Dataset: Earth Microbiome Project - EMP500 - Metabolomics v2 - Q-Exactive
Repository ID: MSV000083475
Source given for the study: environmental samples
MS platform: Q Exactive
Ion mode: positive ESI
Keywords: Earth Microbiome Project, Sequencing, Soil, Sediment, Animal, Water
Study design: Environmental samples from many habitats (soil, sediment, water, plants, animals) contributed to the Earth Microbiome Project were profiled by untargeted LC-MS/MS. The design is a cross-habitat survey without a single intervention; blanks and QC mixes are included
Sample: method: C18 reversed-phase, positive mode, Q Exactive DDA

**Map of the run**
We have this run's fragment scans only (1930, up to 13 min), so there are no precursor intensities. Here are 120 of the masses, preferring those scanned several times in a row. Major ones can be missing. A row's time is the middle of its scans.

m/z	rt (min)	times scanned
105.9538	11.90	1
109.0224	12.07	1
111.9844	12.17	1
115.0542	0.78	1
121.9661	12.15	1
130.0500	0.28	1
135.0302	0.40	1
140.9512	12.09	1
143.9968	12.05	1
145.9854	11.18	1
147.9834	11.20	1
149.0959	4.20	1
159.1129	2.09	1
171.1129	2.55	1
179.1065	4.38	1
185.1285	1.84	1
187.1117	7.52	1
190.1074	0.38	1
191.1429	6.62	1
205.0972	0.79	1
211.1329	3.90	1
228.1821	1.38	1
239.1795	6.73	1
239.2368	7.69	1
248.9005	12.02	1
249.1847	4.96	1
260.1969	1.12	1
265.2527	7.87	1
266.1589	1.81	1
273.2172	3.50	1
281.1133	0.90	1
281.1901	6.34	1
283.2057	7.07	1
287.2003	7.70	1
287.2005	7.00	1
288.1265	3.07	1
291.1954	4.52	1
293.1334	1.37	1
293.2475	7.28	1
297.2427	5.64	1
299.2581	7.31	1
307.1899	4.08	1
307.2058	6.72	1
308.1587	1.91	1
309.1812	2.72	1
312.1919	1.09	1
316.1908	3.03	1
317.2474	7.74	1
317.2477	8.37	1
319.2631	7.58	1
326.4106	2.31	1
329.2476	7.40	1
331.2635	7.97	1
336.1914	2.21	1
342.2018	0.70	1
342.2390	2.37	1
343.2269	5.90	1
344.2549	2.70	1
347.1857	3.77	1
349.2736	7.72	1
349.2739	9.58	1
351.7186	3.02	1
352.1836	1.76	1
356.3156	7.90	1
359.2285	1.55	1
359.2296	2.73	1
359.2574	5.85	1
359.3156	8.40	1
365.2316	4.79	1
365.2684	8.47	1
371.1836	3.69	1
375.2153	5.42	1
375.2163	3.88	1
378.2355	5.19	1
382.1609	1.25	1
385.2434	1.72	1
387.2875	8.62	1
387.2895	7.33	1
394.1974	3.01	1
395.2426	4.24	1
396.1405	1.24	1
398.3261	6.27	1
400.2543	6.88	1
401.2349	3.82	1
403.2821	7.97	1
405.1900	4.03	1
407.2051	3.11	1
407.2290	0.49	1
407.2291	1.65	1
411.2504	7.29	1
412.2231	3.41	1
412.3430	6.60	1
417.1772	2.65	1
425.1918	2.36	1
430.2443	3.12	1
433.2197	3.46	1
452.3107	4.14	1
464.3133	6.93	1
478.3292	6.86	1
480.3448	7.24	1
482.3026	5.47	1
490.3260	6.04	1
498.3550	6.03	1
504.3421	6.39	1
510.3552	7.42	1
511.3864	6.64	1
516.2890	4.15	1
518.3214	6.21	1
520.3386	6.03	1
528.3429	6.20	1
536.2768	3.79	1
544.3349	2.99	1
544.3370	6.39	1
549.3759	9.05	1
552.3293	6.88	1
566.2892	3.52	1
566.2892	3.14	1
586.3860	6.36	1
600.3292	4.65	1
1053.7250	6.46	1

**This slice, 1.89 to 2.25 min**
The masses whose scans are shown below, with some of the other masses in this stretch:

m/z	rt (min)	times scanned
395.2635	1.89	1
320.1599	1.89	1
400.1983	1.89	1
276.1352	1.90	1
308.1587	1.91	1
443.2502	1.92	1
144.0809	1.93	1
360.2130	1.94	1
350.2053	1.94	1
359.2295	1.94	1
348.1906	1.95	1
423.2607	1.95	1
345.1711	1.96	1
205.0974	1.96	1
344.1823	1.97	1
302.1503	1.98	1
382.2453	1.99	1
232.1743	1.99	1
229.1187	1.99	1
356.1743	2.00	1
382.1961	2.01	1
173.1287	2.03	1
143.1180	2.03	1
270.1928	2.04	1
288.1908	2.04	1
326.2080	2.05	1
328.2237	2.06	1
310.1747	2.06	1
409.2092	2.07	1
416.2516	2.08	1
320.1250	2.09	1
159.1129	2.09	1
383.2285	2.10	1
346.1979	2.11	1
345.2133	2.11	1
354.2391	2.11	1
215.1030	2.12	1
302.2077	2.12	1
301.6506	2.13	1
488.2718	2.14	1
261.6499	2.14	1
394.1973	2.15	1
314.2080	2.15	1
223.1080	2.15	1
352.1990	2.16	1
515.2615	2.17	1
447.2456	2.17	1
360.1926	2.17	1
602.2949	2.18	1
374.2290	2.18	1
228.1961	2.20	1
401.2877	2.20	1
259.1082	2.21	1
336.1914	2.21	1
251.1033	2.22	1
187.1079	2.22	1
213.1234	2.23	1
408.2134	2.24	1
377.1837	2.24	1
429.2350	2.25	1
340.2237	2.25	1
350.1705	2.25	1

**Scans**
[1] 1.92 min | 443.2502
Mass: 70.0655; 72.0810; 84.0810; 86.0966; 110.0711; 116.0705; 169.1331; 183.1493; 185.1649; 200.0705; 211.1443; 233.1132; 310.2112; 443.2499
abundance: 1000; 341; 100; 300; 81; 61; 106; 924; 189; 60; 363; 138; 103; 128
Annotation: Likely formula C20H34N4O7 ([M+H]+, ion C20H35N4O7+). (p = 0.99).
Fragment ions:
  443.2499 precursor
  233.1132 C9H17N2O5+
  211.1443 C11H19N2O2+
  200.0705 C12H10NO2+
  185.1649 C10H21N2O+
  183.1493 C10H19N2O+
  169.1331 C9H17N2O+
  116.0705 C5H10NO2+
  110.0711 C5H8N3+
  86.0966 C5H12N+
  84.0810 C5H10N+
  72.0810 C4H10N+
  70.0655 C4H8N+

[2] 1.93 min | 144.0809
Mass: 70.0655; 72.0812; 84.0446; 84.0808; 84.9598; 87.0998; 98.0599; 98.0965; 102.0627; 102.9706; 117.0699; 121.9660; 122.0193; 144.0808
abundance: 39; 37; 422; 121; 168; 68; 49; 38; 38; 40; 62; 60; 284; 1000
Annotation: Composition C10H10N+; not identified further. Possibly formed in the source.

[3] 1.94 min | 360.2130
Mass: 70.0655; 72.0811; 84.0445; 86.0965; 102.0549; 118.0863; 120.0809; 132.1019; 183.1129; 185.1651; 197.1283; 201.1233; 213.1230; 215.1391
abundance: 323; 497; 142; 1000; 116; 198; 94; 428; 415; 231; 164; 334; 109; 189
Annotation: Tentatively Glu-Val-Ile, CCC(C)C(NC(=O)C(NC(=O)C(N)CCC(=O)O)C(C)C)C(=O)O or a related isomer (C16H29N3O6, [M+H]+). (p = 0.52).
Fragment ions:
  215.1391 C10H19N2O3+
  213.1230 C10H17N2O3+
  201.1233 C9H17N2O3+
  197.1283 C10H17N2O2+
  185.1651 C10H21N2O+
  183.1129 C9H15N2O2+
  132.1019 C6H14NO2+
  120.0809 C8H10N+
  118.0863 C5H12NO2+
  102.0549 C4H8NO2+
  86.0965 C5H12N+
  84.0445 C4H6NO+
  72.0811 C4H10N+
  70.0655 C4H8N+
Possible structures for C16H29N3O6 [M+H]+ (probability):
  Glu-Val-Ile, CCC(C)C(NC(=O)C(NC(=O)C(N)CCC(=O)O)C(C)C)C(=O)O 0.25
  Glu-Val-Leu, CC(C)CC(NC(=O)C(NC(=O)C(N)CCC(=O)O)C(C)C)C(=O)O 0.13
  not listed 0.62

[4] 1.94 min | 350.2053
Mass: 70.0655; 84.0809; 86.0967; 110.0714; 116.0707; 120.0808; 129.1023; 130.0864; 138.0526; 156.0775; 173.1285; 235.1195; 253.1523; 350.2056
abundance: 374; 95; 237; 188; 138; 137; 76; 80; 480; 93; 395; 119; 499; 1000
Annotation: Likely formula C16H29N3O4 ([M+Na]+, ion C16H29N3NaO4+). (p = 0.95).
Fragment ions:
  350.2056 precursor
  253.1523 C11H22N2NaO3+ (C5H7NO lost)
  235.1195 C13H17NO3+•
  173.1285 C8H17N2O2+
  138.0526 C5H9NNaO2+
  130.0864 C6H12NO2+
  129.1023 C6H13N2O+
  120.0808 C8H10N+
  116.0707 C5H10NO2+
  110.0714 C5H8N3+
  86.0967 C5H12N+
  84.0809 C5H10N+
  70.0655 C4H8N+
Possible structures for C16H29N3O4 [M+Na]+ (probability):
  Ile-Val-Pro, CCC(C)C(N)C(=O)NC(C(=O)N1CCCC1C(=O)O)C(C)C 0.04
  Leu-Val-Pro, CC(C)CC(N)C(=O)NC(C(=O)N1CCCC1C(=O)O)C(C)C 0.03
  Val-Ile-Pro, CCC(C)C(NC(=O)C(N)C(C)C)C(=O)N1CCCC1C(=O)O 0.03
  not listed 0.90

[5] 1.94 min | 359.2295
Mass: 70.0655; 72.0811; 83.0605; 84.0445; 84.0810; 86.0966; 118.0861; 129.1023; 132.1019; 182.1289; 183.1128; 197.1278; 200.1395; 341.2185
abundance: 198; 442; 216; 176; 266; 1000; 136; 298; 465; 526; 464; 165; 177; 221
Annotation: Tentatively Gln-Val-Leu, CC(C)CC(NC(=O)C(NC(=O)C(N)CCC(N)=O)C(C)C)C(=O)O or a related isomer (C16H30N4O5, [M+H]+). (p = 0.51).
Fragment ions:
  341.2185 C16H29N4O4+ (H2O lost)
  200.1395 C9H18N3O2+
  197.1278 C10H17N2O2+
  183.1128 C9H15N2O2+
  182.1289 C9H16N3O+
  132.1019 C6H14NO2+
  129.1023 C6H13N2O+
  118.0861 C5H12NO2+
  86.0966 C5H12N+
  84.0810 C5H10N+
  84.0445 C4H6NO+
  83.0605 C4H7N2+
  72.0811 C4H10N+
  70.0655 C4H8N+
Possible structures for C16H30N4O5 [M+H]+ (probability):
  Gln-Val-Leu, CC(C)CC(NC(=O)C(NC(=O)C(N)CCC(N)=O)C(C)C)C(=O)O 0.33
  Gln-Val-Ile, CCC(C)C(NC(=O)C(NC(=O)C(N)CCC(N)=O)C(C)C)C(=O)O 0.12
  not listed 0.55

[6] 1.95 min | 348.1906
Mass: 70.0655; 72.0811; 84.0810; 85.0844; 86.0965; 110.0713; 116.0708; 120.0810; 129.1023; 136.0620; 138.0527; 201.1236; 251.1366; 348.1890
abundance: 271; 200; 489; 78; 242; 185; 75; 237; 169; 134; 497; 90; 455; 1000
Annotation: Likely formula C16H27N3O4 ([M+Na]+, ion C16H27N3NaO4+). (p = 0.93).
Fragment ions:
  348.1890 precursor
  251.1366 C11H20N2NaO3+ (C5H7NO lost)
  201.1236 C9H17N2O3+
  138.0527 C5H9NNaO2+
  129.1023 C6H13N2O+
  120.0810 C8H10N+
  116.0708 C5H10NO2+
  110.0713 C5H8N3+
  86.0965 C5H12N+
  84.0810 C5H10N+
  72.0811 C4H10N+
  70.0655 C4H8N+
Possible structures for C16H27N3O4 [M+Na]+ (probability):
  Ile-Pro-Pro, CCC(C)C(N)C(=O)N1CCCC1C(=O)N1CCCC1C(=O)O 0.17
  Leu-Pro-Pro, CC(C)CC(N)C(=O)N1CCCC1C(=O)N1CCCC1C(=O)O 0.04
  not listed 0.79

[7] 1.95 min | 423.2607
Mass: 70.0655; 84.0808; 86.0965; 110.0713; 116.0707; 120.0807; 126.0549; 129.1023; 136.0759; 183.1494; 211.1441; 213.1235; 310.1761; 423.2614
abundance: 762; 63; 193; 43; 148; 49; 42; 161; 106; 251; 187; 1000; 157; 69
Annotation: Likely formula C21H34N4O5 ([M+H]+, ion C21H35N4O5+). (p = 0.98).
Fragment ions:
  423.2614 precursor
  310.1761 C15H24N3O4+
  213.1235 C10H17N2O3+
  211.1441 C11H19N2O2+
  183.1494 C10H19N2O+
  136.0759 C8H10NO+
  129.1023 C6H13N2O+
  126.0549 C6H8NO2+
  120.0807 C8H10N+
  116.0707 C5H10NO2+
  110.0713 C5H8N3+
  86.0965 C5H12N+
  84.0808 C5H10N+
  70.0655 C4H8N+
Possible structures for C21H34N4O5 [M+H]+ (probability):
  CC(C)CC(N)C(=O)N1CCCC1C(=O)N1CCCC1C(=O)N1CCCC1C(=O)O (in silico) 0.12
  CCC(C)C(N)C(=O)N1CCCC1C(=O)N1CCCC1C(=O)N1CCCC1C(=O)O (in silico) 0.09
  not listed 0.79

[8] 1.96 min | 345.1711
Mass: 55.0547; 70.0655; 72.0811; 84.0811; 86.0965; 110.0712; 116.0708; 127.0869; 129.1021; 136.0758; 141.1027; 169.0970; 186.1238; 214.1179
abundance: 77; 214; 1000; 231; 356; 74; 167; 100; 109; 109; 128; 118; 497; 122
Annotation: Small ions: 141.1027 C7H13N2O+, 136.0758 C8H10NO+, 129.1021 C6H13N2O+, 127.0869 C6H11N2O+, 116.0708 C5H10NO2+, 110.0712 C5H8N3+, 86.0965 C5H12N+, 84.0811 C5H10N+, 72.0811 C4H10N+, 70.0655 C4H8N+, 55.0547 C4H7+. No confident formula. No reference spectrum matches.

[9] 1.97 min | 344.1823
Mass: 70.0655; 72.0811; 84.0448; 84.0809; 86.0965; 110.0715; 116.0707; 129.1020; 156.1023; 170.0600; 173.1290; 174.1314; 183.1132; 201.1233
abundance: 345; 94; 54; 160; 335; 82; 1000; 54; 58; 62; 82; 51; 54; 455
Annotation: Tentatively Asp-Ile-Pro, CCC(C)C(NC(=O)C(N)CC(=O)O)C(=O)N1CCCC1C(=O)O or a related isomer (C15H25N3O6, [M+H]+). (p = 0.56).
Fragment ions:
  201.1233 C9H17N2O3+
  183.1132 C9H15N2O2+
  173.1290 C8H17N2O2+
  170.0600 C11H8NO+
  156.1023 C8H14NO2+
  129.1020 C6H13N2O+
  116.0707 C5H10NO2+
  110.0715 C5H8N3+
  86.0965 C5H12N+
  84.0809 C5H10N+
  84.0448 C4H6NO+
  72.0811 C4H10N+
  70.0655 C4H8N+

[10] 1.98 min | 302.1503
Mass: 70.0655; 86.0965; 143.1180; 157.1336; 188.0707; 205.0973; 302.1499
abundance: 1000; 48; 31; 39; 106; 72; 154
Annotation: [M+H]+ of C16H19N3O3; probably prolyltryptophan, O=C(O)C(Cc1c[nH]c2ccccc12)NC(=O)C1CCCN1 or a near isomer. (p = 0.70).
Fragment ions:
  302.1499 precursor
  205.0973 C11H13N2O2+ (C5H7NO lost)
  188.0707 C11H10NO2+
  86.0965 C5H12N+
  70.0655 C4H8N+

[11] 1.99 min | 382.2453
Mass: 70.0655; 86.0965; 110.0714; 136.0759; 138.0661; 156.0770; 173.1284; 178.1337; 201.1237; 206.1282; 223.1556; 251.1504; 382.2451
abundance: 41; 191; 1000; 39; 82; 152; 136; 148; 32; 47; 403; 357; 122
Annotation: Likely formula C18H31N5O4 ([M+H]+, ion C18H32N5O4+). (p = 0.96).
Fragment ions:
  382.2451 precursor
  251.1504 C12H19N4O2+
  223.1556 C11H19N4O+
  206.1282 C11H16N3O+
  178.1337 C10H16N3+
  173.1284 C8H17N2O2+
  156.0770 C6H10N3O2+
  138.0661 C6H8N3O+
  110.0714 C5H8N3+
  86.0965 C5H12N+
  70.0655 C4H8N+
Possible structures for C18H31N5O4 [M+H]+ (probability):
  CC(C)CC(N)C(=O)NC(Cc1cnc[nH]1)C(=O)NC(CC(C)C)C(=O)O 0.15
  CCC(C)C(NC(=O)C(Cc1cnc[nH]1)NC(=O)C(N)CC(C)C)C(=O)O 0.09
  CCC(C)C(N)C(=O)NC(Cc1cnc[nH]1)C(=O)NC(CC(C)C)C(=O)O 0.05
  CCC(C)C(N)C(=O)NC(Cc1cnc[nH]1)C(=O)NC(C(=O)O)C(C)CC 0.04
  not listed 0.67

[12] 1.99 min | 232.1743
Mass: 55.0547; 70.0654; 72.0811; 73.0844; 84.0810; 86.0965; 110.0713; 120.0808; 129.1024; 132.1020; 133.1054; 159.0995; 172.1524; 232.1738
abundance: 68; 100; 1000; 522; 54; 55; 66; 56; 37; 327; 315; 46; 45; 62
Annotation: Likely formula C11H22N2O3 ([M+H]+, ion C11H23N2O3+). The selected precursor is its M+1 isotope peak. (p = 0.91)

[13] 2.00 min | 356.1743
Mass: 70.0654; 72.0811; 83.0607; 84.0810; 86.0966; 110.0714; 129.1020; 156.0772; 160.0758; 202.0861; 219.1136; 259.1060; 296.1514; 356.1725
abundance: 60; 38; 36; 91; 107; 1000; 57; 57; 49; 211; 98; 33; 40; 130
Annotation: Small ions: 129.1020 C6H13N2O+, 110.0714 C5H8N3+, 86.0966 C5H12N+, 84.0810 C5H10N+, 70.0654 C4H8N+. Ranked ion formulas (unconfirmed): C15H26N5O3S+, score 0.30. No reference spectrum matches.

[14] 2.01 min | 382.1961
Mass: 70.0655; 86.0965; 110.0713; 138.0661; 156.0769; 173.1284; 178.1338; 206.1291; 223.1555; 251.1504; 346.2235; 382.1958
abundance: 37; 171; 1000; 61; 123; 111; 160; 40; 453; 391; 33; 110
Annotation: Appears at about the same time as scan 3, and together they fit one molecule, C16H29N3O6, as [M+H]+ there and [M+Na]+ here. Without that clue: Ion formula probably C18H28N3O6+. This scan alone may not settle the call. (p = 0.74).
Fragment ions:
  382.1958 precursor
  178.1338 C10H16N3+
  173.1284 C8H17N2O2+
  156.0769 C6H10N3O2+
  138.0661 C6H8N3O+
  110.0713 C5H8N3+
  86.0965 C5H12N+
Possible structures for C18H27N3O6 [M+H]+ (probability):
  Tyr-Thr-Val, CC(C)C(NC(=O)C(NC(=O)C(N)Cc1ccc(O)cc1)C(C)O)C(=O)O 0.29
  Thr-Tyr-Val, CC(C)C(NC(=O)C(Cc1ccc(O)cc1)NC(=O)C(N)C(C)O)C(=O)O 0.03
  not listed 0.68

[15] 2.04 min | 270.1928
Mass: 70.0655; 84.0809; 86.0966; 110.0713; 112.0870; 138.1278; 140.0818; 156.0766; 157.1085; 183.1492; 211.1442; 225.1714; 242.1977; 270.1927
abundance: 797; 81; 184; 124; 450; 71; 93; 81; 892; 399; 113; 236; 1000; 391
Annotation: Composition C12H24N5O2+; not identified further. (p = 0.99).
Fragment ions:
  270.1927 precursor
  242.1977 C11H24N5O+ (CO lost)
  225.1714 C11H21N4O+ (CH3NO lost)
  211.1442 C11H19N2O2+ (CH5N3 lost)
  183.1492 C10H19N2O+ (C2H5N3O lost)
  157.1085 C6H13N4O+
  156.0766 C6H10N3O2+
  140.0818 C6H10N3O+
  138.1278 C9H16N+
  112.0870 C5H10N3+
  110.0713 C5H8N3+
  86.0966 C5H12N+
  84.0809 C5H10N+
  70.0655 C4H8N+

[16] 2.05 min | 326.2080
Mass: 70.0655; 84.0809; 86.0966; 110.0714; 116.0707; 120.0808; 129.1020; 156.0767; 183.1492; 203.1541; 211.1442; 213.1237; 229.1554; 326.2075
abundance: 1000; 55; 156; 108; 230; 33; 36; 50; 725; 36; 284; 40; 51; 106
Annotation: Tentatively Pro-Ile-Pro, CCC(C)C(NC(=O)C1CCCN1)C(=O)N1CCCC1C(=O)O or a related isomer (C16H27N3O4, [M+H]+). (p = 0.50).
Fragment ions:
  326.2075 precursor
  229.1554 C11H21N2O3+ (C5H7NO lost)
  213.1237 C10H17N2O3+
  211.1442 C11H19N2O2+
  183.1492 C10H19N2O+
  156.0767 C6H10N3O2+
  116.0707 C5H10NO2+
  110.0714 C5H8N3+
  86.0966 C5H12N+
  84.0809 C5H10N+
  70.0655 C4H8N+
Possible structures for C16H27N3O4 [M+H]+ (probability):
  Pro-Ile-Pro, CCC(C)C(NC(=O)C1CCCN1)C(=O)N1CCCC1C(=O)O 0.39
  Pro-Leu-Pro, CC(C)CC(NC(=O)C1CCCN1)C(=O)N1CCCC1C(=O)O 0.07
  Ile-Pro-Pro, CCC(C)C(N)C(=O)N1CCCC1C(=O)N1CCCC1C(=O)O 0.04
  not listed 0.50

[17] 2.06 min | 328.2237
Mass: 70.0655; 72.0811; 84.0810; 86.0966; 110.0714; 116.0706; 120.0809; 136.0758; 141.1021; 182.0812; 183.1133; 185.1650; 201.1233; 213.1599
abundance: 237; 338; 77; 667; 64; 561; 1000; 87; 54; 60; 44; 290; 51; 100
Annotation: Likely formula C16H29N3O4 ([M+H]+, ion C16H30N3O4+). (p = 0.98).
Fragment ions:
  213.1599 C11H21N2O2+
  201.1233 C9H17N2O3+
  185.1650 C10H21N2O+
  183.1133 C9H15N2O2+
  182.0812 C9H12NO3+
  141.1021 C7H13N2O+
  136.0758 C8H10NO+
  120.0809 C8H10N+
  116.0706 C5H10NO2+
  110.0714 C5H8N3+
  86.0966 C5H12N+
  84.0810 C5H10N+
  72.0811 C4H10N+
  70.0655 C4H8N+
Possible structures for C16H29N3O4 [M+H]+ (probability):
  Val-Ile-Pro, CCC(C)C(NC(=O)C(N)C(C)C)C(=O)N1CCCC1C(=O)O 0.15
  Val-Leu-Pro, CC(C)CC(NC(=O)C(N)C(C)C)C(=O)N1CCCC1C(=O)O 0.14
  Leu-Val-Pro, CC(C)CC(N)C(=O)NC(C(=O)N1CCCC1C(=O)O)C(C)C 0.08
  Ile-Val-Pro, CCC(C)C(N)C(=O)NC(C(=O)N1CCCC1C(=O)O)C(C)C 0.05
  not listed 0.58

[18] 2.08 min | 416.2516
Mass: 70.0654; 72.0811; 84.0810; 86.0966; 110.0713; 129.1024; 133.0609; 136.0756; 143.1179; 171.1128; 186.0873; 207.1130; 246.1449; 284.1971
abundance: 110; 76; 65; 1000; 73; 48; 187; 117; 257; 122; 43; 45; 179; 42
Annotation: Likely formula C18H33N5O6 ([M+H]+, ion C18H34N5O6+). (p = 0.95).
Fragment ions:
  284.1971 C14H26N3O3+
  246.1449 C10H20N3O4+
  207.1130 C11H15N2O2+
  186.0873 C7H12N3O3+
  171.1128 C8H15N2O2+
  143.1179 C7H15N2O+
  136.0756 C8H10NO+
  133.0609 C4H9N2O3+
  129.1024 C6H13N2O+
  110.0713 C5H8N3+
  86.0966 C5H12N+
  84.0810 C5H10N+
  72.0811 C4H10N+
  70.0654 C4H8N+

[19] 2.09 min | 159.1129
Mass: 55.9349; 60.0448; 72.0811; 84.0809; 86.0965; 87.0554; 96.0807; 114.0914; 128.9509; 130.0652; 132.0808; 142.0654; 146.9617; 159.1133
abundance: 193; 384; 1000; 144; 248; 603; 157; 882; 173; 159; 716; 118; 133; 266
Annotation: Composition C7H15N2O2+; not identified further. (p = 0.99).
Fragment ions:
  159.1133 precursor
  114.0914 C6H12NO+ (CH3NO lost)
  96.0807 C6H10N+ (CH5NO2 lost)
  87.0554 C3H7N2O+ (C4H8O lost)
  86.0965 C5H12N+ (C2H3NO2 lost)
  84.0809 C5H10N+ (C2H5NO2 lost)
  72.0811 C4H10N+ (C3H5NO2 lost)
  60.0448 C2H6NO+ (C5H9NO lost)

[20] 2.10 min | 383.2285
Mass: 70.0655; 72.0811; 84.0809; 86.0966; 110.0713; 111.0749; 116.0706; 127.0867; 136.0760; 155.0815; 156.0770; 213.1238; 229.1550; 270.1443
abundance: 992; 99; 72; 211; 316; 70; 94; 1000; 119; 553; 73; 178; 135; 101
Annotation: Likely formula C18H30N4O5 ([M+H]+, ion C18H31N4O5+). (p = 0.96).
Fragment ions:
  270.1443 C12H20N3O4+
  229.1550 C11H21N2O3+
  213.1238 C10H17N2O3+
  156.0770 C6H10N3O2+
  155.0815 C7H11N2O2+
  136.0760 C8H10NO+
  127.0867 C6H11N2O+
  116.0706 C5H10NO2+
  110.0713 C5H8N3+
  86.0966 C5H12N+
  84.0809 C5H10N+
  72.0811 C4H10N+
  70.0655 C4H8N+

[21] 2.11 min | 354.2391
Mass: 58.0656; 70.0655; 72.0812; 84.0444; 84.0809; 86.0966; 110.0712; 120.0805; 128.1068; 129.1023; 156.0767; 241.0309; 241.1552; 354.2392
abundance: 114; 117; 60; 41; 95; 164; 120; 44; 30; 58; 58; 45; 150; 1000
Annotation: Composition C18H32N3O4+; not identified further. (p = 0.98).
Fragment ions:
  354.2392 precursor
  241.1552 C12H21N2O3+
  156.0767 C6H10N3O2+
  129.1023 C6H13N2O+
  128.1068 C7H14NO+
  120.0805 C8H10N+
  110.0712 C5H8N3+
  86.0966 C5H12N+
  84.0809 C5H10N+
  84.0444 C4H6NO+
  72.0812 C4H10N+
  70.0655 C4H8N+
  58.0656 C3H8N+

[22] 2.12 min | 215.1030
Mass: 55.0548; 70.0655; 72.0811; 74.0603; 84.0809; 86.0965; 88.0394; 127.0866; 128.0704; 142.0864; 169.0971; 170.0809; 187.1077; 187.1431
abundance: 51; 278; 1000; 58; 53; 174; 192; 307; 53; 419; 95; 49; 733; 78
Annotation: Composition C9H15N2O4+; not identified further. (p = 1.00).
Fragment ions:
  187.1077 C8H15N2O3+ (CO lost)
  170.0809 C8H12NO3+ (CH3NO lost)
  169.0971 C8H13N2O2+ (CH2O2 lost)
  142.0864 C7H12NO2+ (C2H3NO2 lost)
  128.0704 C6H10NO2+ (C3H5NO2 lost)
  127.0866 C6H11N2O+ (C3H4O3 lost)
  88.0394 C3H6NO2+
  86.0965 C5H12N+
  84.0809 C5H10N+
  74.0603 C3H8NO+
  72.0811 C4H10N+
  70.0655 C4H8N+
  55.0548 C4H7+

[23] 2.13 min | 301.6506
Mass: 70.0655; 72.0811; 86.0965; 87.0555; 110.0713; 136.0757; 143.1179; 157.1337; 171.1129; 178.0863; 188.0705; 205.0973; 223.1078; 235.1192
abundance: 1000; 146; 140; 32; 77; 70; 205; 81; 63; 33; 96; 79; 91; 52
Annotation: Small ions: 86.0965 C5H12N+, 72.0811 C4H10N+, 70.0655 C4H8N+. No confident formula. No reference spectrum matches.

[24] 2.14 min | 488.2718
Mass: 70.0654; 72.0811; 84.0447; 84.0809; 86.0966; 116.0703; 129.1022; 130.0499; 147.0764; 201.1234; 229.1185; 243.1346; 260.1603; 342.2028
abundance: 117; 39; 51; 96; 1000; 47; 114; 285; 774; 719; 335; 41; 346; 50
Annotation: Likely formula C21H37N5O8 ([M+H]+, ion C21H38N5O8+). (p = 0.99).
Fragment ions:
  342.2028 C16H28N3O5+
  260.1603 C11H22N3O4+
  243.1346 C11H19N2O4+
  229.1185 C10H17N2O4+
  201.1234 C9H17N2O3+
  147.0764 C5H11N2O3+
  130.0499 C5H8NO3+
  129.1022 C6H13N2O+
  116.0703 C5H10NO2+
  86.0966 C5H12N+
  84.0809 C5H10N+
  84.0447 C4H6NO+
  70.0654 C4H8N+

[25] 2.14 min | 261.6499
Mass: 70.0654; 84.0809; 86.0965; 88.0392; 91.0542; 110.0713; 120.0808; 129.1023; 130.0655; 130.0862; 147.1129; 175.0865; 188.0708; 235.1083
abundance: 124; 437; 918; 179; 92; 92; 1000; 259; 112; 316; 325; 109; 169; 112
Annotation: No confident formula. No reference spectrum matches.

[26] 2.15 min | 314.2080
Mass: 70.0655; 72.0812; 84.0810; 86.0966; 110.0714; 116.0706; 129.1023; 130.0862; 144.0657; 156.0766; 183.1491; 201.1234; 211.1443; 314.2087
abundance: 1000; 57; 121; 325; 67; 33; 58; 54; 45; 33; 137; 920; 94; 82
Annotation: Level 3: related to the [M+H]+ ion of diprotin A, CCC(C)C(N)C(=O)N1CCCC1C(=O)NC(C(=O)O)C(C)CC, with -C2H4 (-28.0313 Da). Formula C15H27N3O4, [M+H]+. The formula is firmer than the structure.
Fragment ions:
  314.2087 precursor
  211.1443 C11H19N2O2+
  201.1234 C9H17N2O3+
  183.1491 C10H19N2O+
  129.1023 C6H13N2O+
  116.0706 C5H10NO2+
  86.0966 C5H12N+
  84.0810 C5H10N+
  72.0812 C4H10N+
  70.0655 C4H8N+

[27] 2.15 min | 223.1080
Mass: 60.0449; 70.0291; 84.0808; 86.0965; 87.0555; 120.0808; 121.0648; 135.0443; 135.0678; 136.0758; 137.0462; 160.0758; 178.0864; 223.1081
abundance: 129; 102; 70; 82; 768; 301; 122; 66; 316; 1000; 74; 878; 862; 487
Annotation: Ion formula probably C11H15N2O3+. (p = 0.87).
Fragment ions:
  223.1081 precursor
  178.0864 C10H12NO2+ (CH3NO lost)
  160.0758 C10H10NO+ (CH5NO2 lost)
  136.0758 C8H10NO+ (C3H5NO2 lost)
  135.0678 C8H9NO+•
  135.0443 C8H7O2+ (C3H8N2O lost)
  121.0648 C8H9O+
  120.0808 C8H10N+
  87.0555 C3H7N2O+
  86.0965 C5H12N+
  84.0808 C5H10N+
  70.0291 C3H4NO+
  60.0449 C2H6NO+

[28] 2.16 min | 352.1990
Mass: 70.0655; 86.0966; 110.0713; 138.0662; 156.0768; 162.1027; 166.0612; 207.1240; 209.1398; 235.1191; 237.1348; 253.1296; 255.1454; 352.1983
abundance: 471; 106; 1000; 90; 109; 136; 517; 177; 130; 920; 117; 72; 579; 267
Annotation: Ion formula probably C16H26N5O4+. (p = 0.64).
Fragment ions:
  352.1983 precursor
  255.1454 C11H19N4O3+ (C5H7NO lost)
  253.1296 C11H17N4O3+ (C5H9NO lost)
  237.1348 C11H17N4O2+
  235.1191 C11H15N4O2+
  209.1398 C10H17N4O+
  207.1240 C10H15N4O+
  166.0612 C7H8N3O2+
  162.1027 C9H12N3+
  156.0768 C6H10N3O2+
  138.0662 C6H8N3O+
  110.0713 C5H8N3+
  86.0966 C5H12N+
  70.0655 C4H8N+
Possible structures for C16H25N5O4 [M+H]+ (probability):
  CC(C)C(NC(=O)C(Cc1cnc[nH]1)NC(=O)C1CCCN1)C(=O)O 0.36
  CCCC(NC(=O)C(Cc1cnc[nH]1)NC(=O)C1CCCN1)C(=O)O (in silico) 0.03
  not listed 0.61

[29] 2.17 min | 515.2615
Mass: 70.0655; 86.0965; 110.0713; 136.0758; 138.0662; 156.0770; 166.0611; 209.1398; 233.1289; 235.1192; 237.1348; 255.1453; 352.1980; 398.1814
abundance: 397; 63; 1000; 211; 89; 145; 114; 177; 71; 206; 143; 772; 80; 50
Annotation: Likely formula C25H34N6O6 ([M+H]+, ion C25H35N6O6+). (p = 1.00).
Fragment ions:
  398.1814 C20H24N5O4+
  352.1980 C16H26N5O4+
  255.1453 C11H19N4O3+
  237.1348 C11H17N4O2+
  235.1192 C11H15N4O2+
  233.1289 C13H17N2O2+
  209.1398 C10H17N4O+
  166.0611 C7H8N3O2+
  156.0770 C6H10N3O2+
  138.0662 C6H8N3O+
  136.0758 C8H10NO+
  110.0713 C5H8N3+
  86.0965 C5H12N+
  70.0655 C4H8N+
Possible structures for C25H34N6O6 [M+H]+ (probability):
  CC(C)C(NC(=O)C(Cc1cnc[nH]1)NC(=O)C1CCCN1C(=O)C(N)Cc1ccc(O)cc1)C(=O)O (in silico) 0.25
  not listed 0.75

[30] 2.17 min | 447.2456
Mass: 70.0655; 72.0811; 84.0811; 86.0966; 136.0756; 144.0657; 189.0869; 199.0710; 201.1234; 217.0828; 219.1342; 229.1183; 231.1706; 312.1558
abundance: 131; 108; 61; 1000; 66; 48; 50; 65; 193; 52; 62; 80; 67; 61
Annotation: Likely formula C19H34N4O8 ([M+H]+, ion C19H35N4O8+). (p = 0.88).
Fragment ions:
  312.1558 C14H22N3O5+
  231.1706 C11H23N2O3+
  229.1183 C10H17N2O4+
  219.1342 C9H19N2O4+
  217.0828 C8H13N2O5+
  201.1234 C9H17N2O3+
  199.0710 C8H11N2O4+
  189.0869 C7H13N2O4+
  144.0657 C6H10NO3+
  136.0756 C8H10NO+
  86.0966 C5H12N+
  84.0811 C5H10N+
  72.0811 C4H10N+
  70.0655 C4H8N+

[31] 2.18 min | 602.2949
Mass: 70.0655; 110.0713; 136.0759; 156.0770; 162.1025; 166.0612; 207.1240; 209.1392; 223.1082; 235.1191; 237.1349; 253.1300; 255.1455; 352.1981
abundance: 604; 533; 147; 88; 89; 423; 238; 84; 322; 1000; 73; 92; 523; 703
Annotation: Small ions: 162.1025 C9H12N3+, 156.0770 C6H10N3O2+, 136.0759 C8H10NO+, 110.0713 C5H8N3+, 70.0655 C4H8N+. No confident formula. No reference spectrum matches.

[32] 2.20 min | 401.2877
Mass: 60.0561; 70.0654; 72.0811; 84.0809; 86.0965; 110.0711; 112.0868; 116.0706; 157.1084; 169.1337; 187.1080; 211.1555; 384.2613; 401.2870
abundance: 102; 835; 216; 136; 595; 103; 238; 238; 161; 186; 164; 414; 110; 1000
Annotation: Likely formula C18H36N6O4 ([M+H]+, ion C18H37N6O4+). (p = 0.96).
Fragment ions:
  401.2870 precursor
  384.2613 C18H34N5O4+ (NH3 lost)
  211.1555 C10H19N4O+
  187.1080 C8H15N2O3+
  169.1337 C9H17N2O+
  157.1084 C6H13N4O+
  116.0706 C5H10NO2+
  112.0868 C5H10N3+
  110.0711 C5H8N3+
  86.0965 C5H12N+
  84.0809 C5H10N+
  72.0811 C4H10N+
  70.0654 C4H8N+

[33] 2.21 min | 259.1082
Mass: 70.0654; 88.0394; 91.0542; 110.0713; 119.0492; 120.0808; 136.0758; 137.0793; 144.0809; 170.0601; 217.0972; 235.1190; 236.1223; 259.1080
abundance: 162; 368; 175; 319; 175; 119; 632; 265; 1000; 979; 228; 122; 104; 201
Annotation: Ion formula probably C14H15N2O3+. This scan alone may not settle the call. (p = 0.61).
Fragment ions:
  259.1080 precursor
  217.0972 C12H13N2O2+ (C2H2O lost)
  170.0601 C11H8NO+ (C3H7NO2 lost)
  144.0809 C10H10N+
  136.0758 C8H10NO+
  120.0808 C8H10N+
  119.0492 C8H7O+
  91.0542 C7H7+
  88.0394 C3H6NO2+
  70.0654 C4H8N+
Possible structures for C14H14N2O3 [M+H]+ (probability):
  Pyridindolol, OCc1cc2c([nH]c3ccccc32)c(C(O)CO)n1 0.13
  OCC(O)C(O)c1nccc2c1[nH]c1ccccc12 (in silico) 0.04
  not listed 0.83

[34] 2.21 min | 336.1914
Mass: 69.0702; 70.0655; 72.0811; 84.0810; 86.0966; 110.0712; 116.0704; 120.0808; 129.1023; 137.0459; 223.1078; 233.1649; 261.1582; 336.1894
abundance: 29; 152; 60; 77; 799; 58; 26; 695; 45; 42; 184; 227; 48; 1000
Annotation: Ranked ion formulas (unconfirmed): C17H26N3O4+, score 0.63. Top candidate: [M+H]+ of C17H25N3O4. Assuming C17H26N3O4+: fragments: 233.1649 C14H21N2O+, 223.1078 C11H15N2O3+, 129.1023 C6H13N2O+, 120.0808 C8H10N+, 110.0712 C5H8N3+, 86.0966 C5H12N+, 84.0810 C5H10N+, 72.0811 C4H10N+, 70.0655 C4H8N+. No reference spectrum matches.

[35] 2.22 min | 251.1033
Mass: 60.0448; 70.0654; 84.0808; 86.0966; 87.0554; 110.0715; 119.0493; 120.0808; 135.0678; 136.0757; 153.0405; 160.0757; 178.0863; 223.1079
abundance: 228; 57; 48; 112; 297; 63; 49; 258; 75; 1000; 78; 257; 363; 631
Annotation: Mass differences fit CO to 223.1079. Small ions: 136.0757 C8H10NO+, 120.0808 C8H10N+, 110.0715 C5H8N3+, 87.0554 C3H7N2O+, 86.0966 C5H12N+, 70.0654 C4H8N+, 60.0448 C2H6NO+. Ranked ion formulas (unconfirmed): C12H15N2O4+, score 0.43. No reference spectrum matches.

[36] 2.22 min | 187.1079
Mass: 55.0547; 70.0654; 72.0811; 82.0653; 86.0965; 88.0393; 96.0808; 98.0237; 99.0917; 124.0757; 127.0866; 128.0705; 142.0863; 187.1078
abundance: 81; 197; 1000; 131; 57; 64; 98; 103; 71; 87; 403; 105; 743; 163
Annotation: Composition C8H15N2O3+; not identified further. (p = 0.99).
Fragment ions:
  187.1078 precursor
  142.0863 C7H12NO2+ (CH3NO lost)
  128.0705 C6H10NO2+ (C2H5NO lost)
  127.0866 C6H11N2O+ (C2H4O2 lost)
  124.0757 C7H10NO+ (CH5NO2 lost)
  99.0917 C5H11N2+ (C3H4O3 lost)
  98.0237 C4H4NO2+ (C4H11NO lost)
  96.0808 C6H10N+ (C2H5NO3 lost)
  88.0393 C3H6NO2+ (C5H9NO lost)
  86.0965 C5H12N+
  82.0653 C5H8N+
  72.0811 C4H10N+
  70.0654 C4H8N+
  55.0547 C4H7+

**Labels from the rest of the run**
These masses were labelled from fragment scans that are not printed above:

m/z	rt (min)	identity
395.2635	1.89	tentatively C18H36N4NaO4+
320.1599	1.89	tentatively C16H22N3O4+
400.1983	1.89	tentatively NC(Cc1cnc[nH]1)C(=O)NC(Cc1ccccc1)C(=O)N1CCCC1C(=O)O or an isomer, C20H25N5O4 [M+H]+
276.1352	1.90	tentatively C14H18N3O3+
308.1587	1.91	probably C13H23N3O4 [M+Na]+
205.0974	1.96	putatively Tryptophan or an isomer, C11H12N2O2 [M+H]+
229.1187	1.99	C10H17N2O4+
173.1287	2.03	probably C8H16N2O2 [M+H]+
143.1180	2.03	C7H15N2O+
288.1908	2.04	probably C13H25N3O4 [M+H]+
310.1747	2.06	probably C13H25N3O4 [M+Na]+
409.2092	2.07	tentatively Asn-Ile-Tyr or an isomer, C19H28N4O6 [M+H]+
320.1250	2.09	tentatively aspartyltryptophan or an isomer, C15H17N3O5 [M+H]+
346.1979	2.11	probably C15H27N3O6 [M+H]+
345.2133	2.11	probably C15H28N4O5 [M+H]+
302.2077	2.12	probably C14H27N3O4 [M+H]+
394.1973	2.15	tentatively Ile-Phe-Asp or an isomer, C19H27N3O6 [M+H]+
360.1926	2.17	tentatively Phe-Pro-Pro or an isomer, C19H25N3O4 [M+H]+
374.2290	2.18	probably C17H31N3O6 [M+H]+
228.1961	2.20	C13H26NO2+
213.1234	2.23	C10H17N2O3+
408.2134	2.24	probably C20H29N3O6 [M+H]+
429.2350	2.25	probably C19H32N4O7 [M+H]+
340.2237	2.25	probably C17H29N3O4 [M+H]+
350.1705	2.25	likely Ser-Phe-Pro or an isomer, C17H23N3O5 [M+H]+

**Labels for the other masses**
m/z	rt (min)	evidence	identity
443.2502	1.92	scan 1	probably C20H34N4O7 [M+H]+
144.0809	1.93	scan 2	probably C10H10N+
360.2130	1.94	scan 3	tentatively Glu-Val-Ile or an isomer, C16H29N3O6 [M+H]+
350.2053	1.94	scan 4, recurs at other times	probably C16H29N3O4 [M+Na]+ (perhaps background, or a peak's tail)
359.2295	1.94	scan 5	tentatively Gln-Val-Leu or an isomer, C16H30N4O5 [M+H]+
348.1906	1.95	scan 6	probably C16H27N3O4 [M+Na]+
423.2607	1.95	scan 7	probably C21H34N4O5 [M+H]+
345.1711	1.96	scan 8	unknown
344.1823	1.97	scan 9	tentatively Asp-Ile-Pro or an isomer, C15H25N3O6 [M+H]+
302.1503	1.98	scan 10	likely prolyltryptophan or an isomer, C16H19N3O3 [M+H]+
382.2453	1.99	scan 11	probably C18H31N5O4 [M+H]+
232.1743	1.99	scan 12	perhaps an isotope peak of C11H23N2O3+
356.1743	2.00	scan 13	unknown
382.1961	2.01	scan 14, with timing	tentatively C18H28N3O6+, though it may just be [M+Na]+ of the molecule that gives 360.2130 (tentatively Glu-Val-Ile or an isomer)
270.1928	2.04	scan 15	C12H24N5O2+
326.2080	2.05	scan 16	tentatively Pro-Ile-Pro or an isomer, C16H27N3O4 [M+H]+
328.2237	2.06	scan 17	probably C16H29N3O4 [M+H]+
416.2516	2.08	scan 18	probably C18H33N5O6 [M+H]+
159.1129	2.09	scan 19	C7H15N2O2+
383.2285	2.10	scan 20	probably C18H30N4O5 [M+H]+
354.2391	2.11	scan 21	C18H32N3O4+
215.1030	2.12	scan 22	C9H15N2O4+
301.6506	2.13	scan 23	unknown
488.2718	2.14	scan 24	probably C21H37N5O8 [M+H]+
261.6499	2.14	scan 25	unknown
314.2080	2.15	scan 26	probably C15H27N3O4 [M+H]+
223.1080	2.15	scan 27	tentatively C11H15N2O3+
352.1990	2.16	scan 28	tentatively C16H26N5O4+
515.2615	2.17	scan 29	probably C25H34N6O6 [M+H]+
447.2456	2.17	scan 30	probably C19H34N4O8 [M+H]+
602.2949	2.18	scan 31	unknown
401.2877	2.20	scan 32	probably C18H36N6O4 [M+H]+
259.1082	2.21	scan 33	tentatively C14H15N2O3+
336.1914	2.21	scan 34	unknown
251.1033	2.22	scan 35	unknown
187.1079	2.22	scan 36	C8H15N2O3+
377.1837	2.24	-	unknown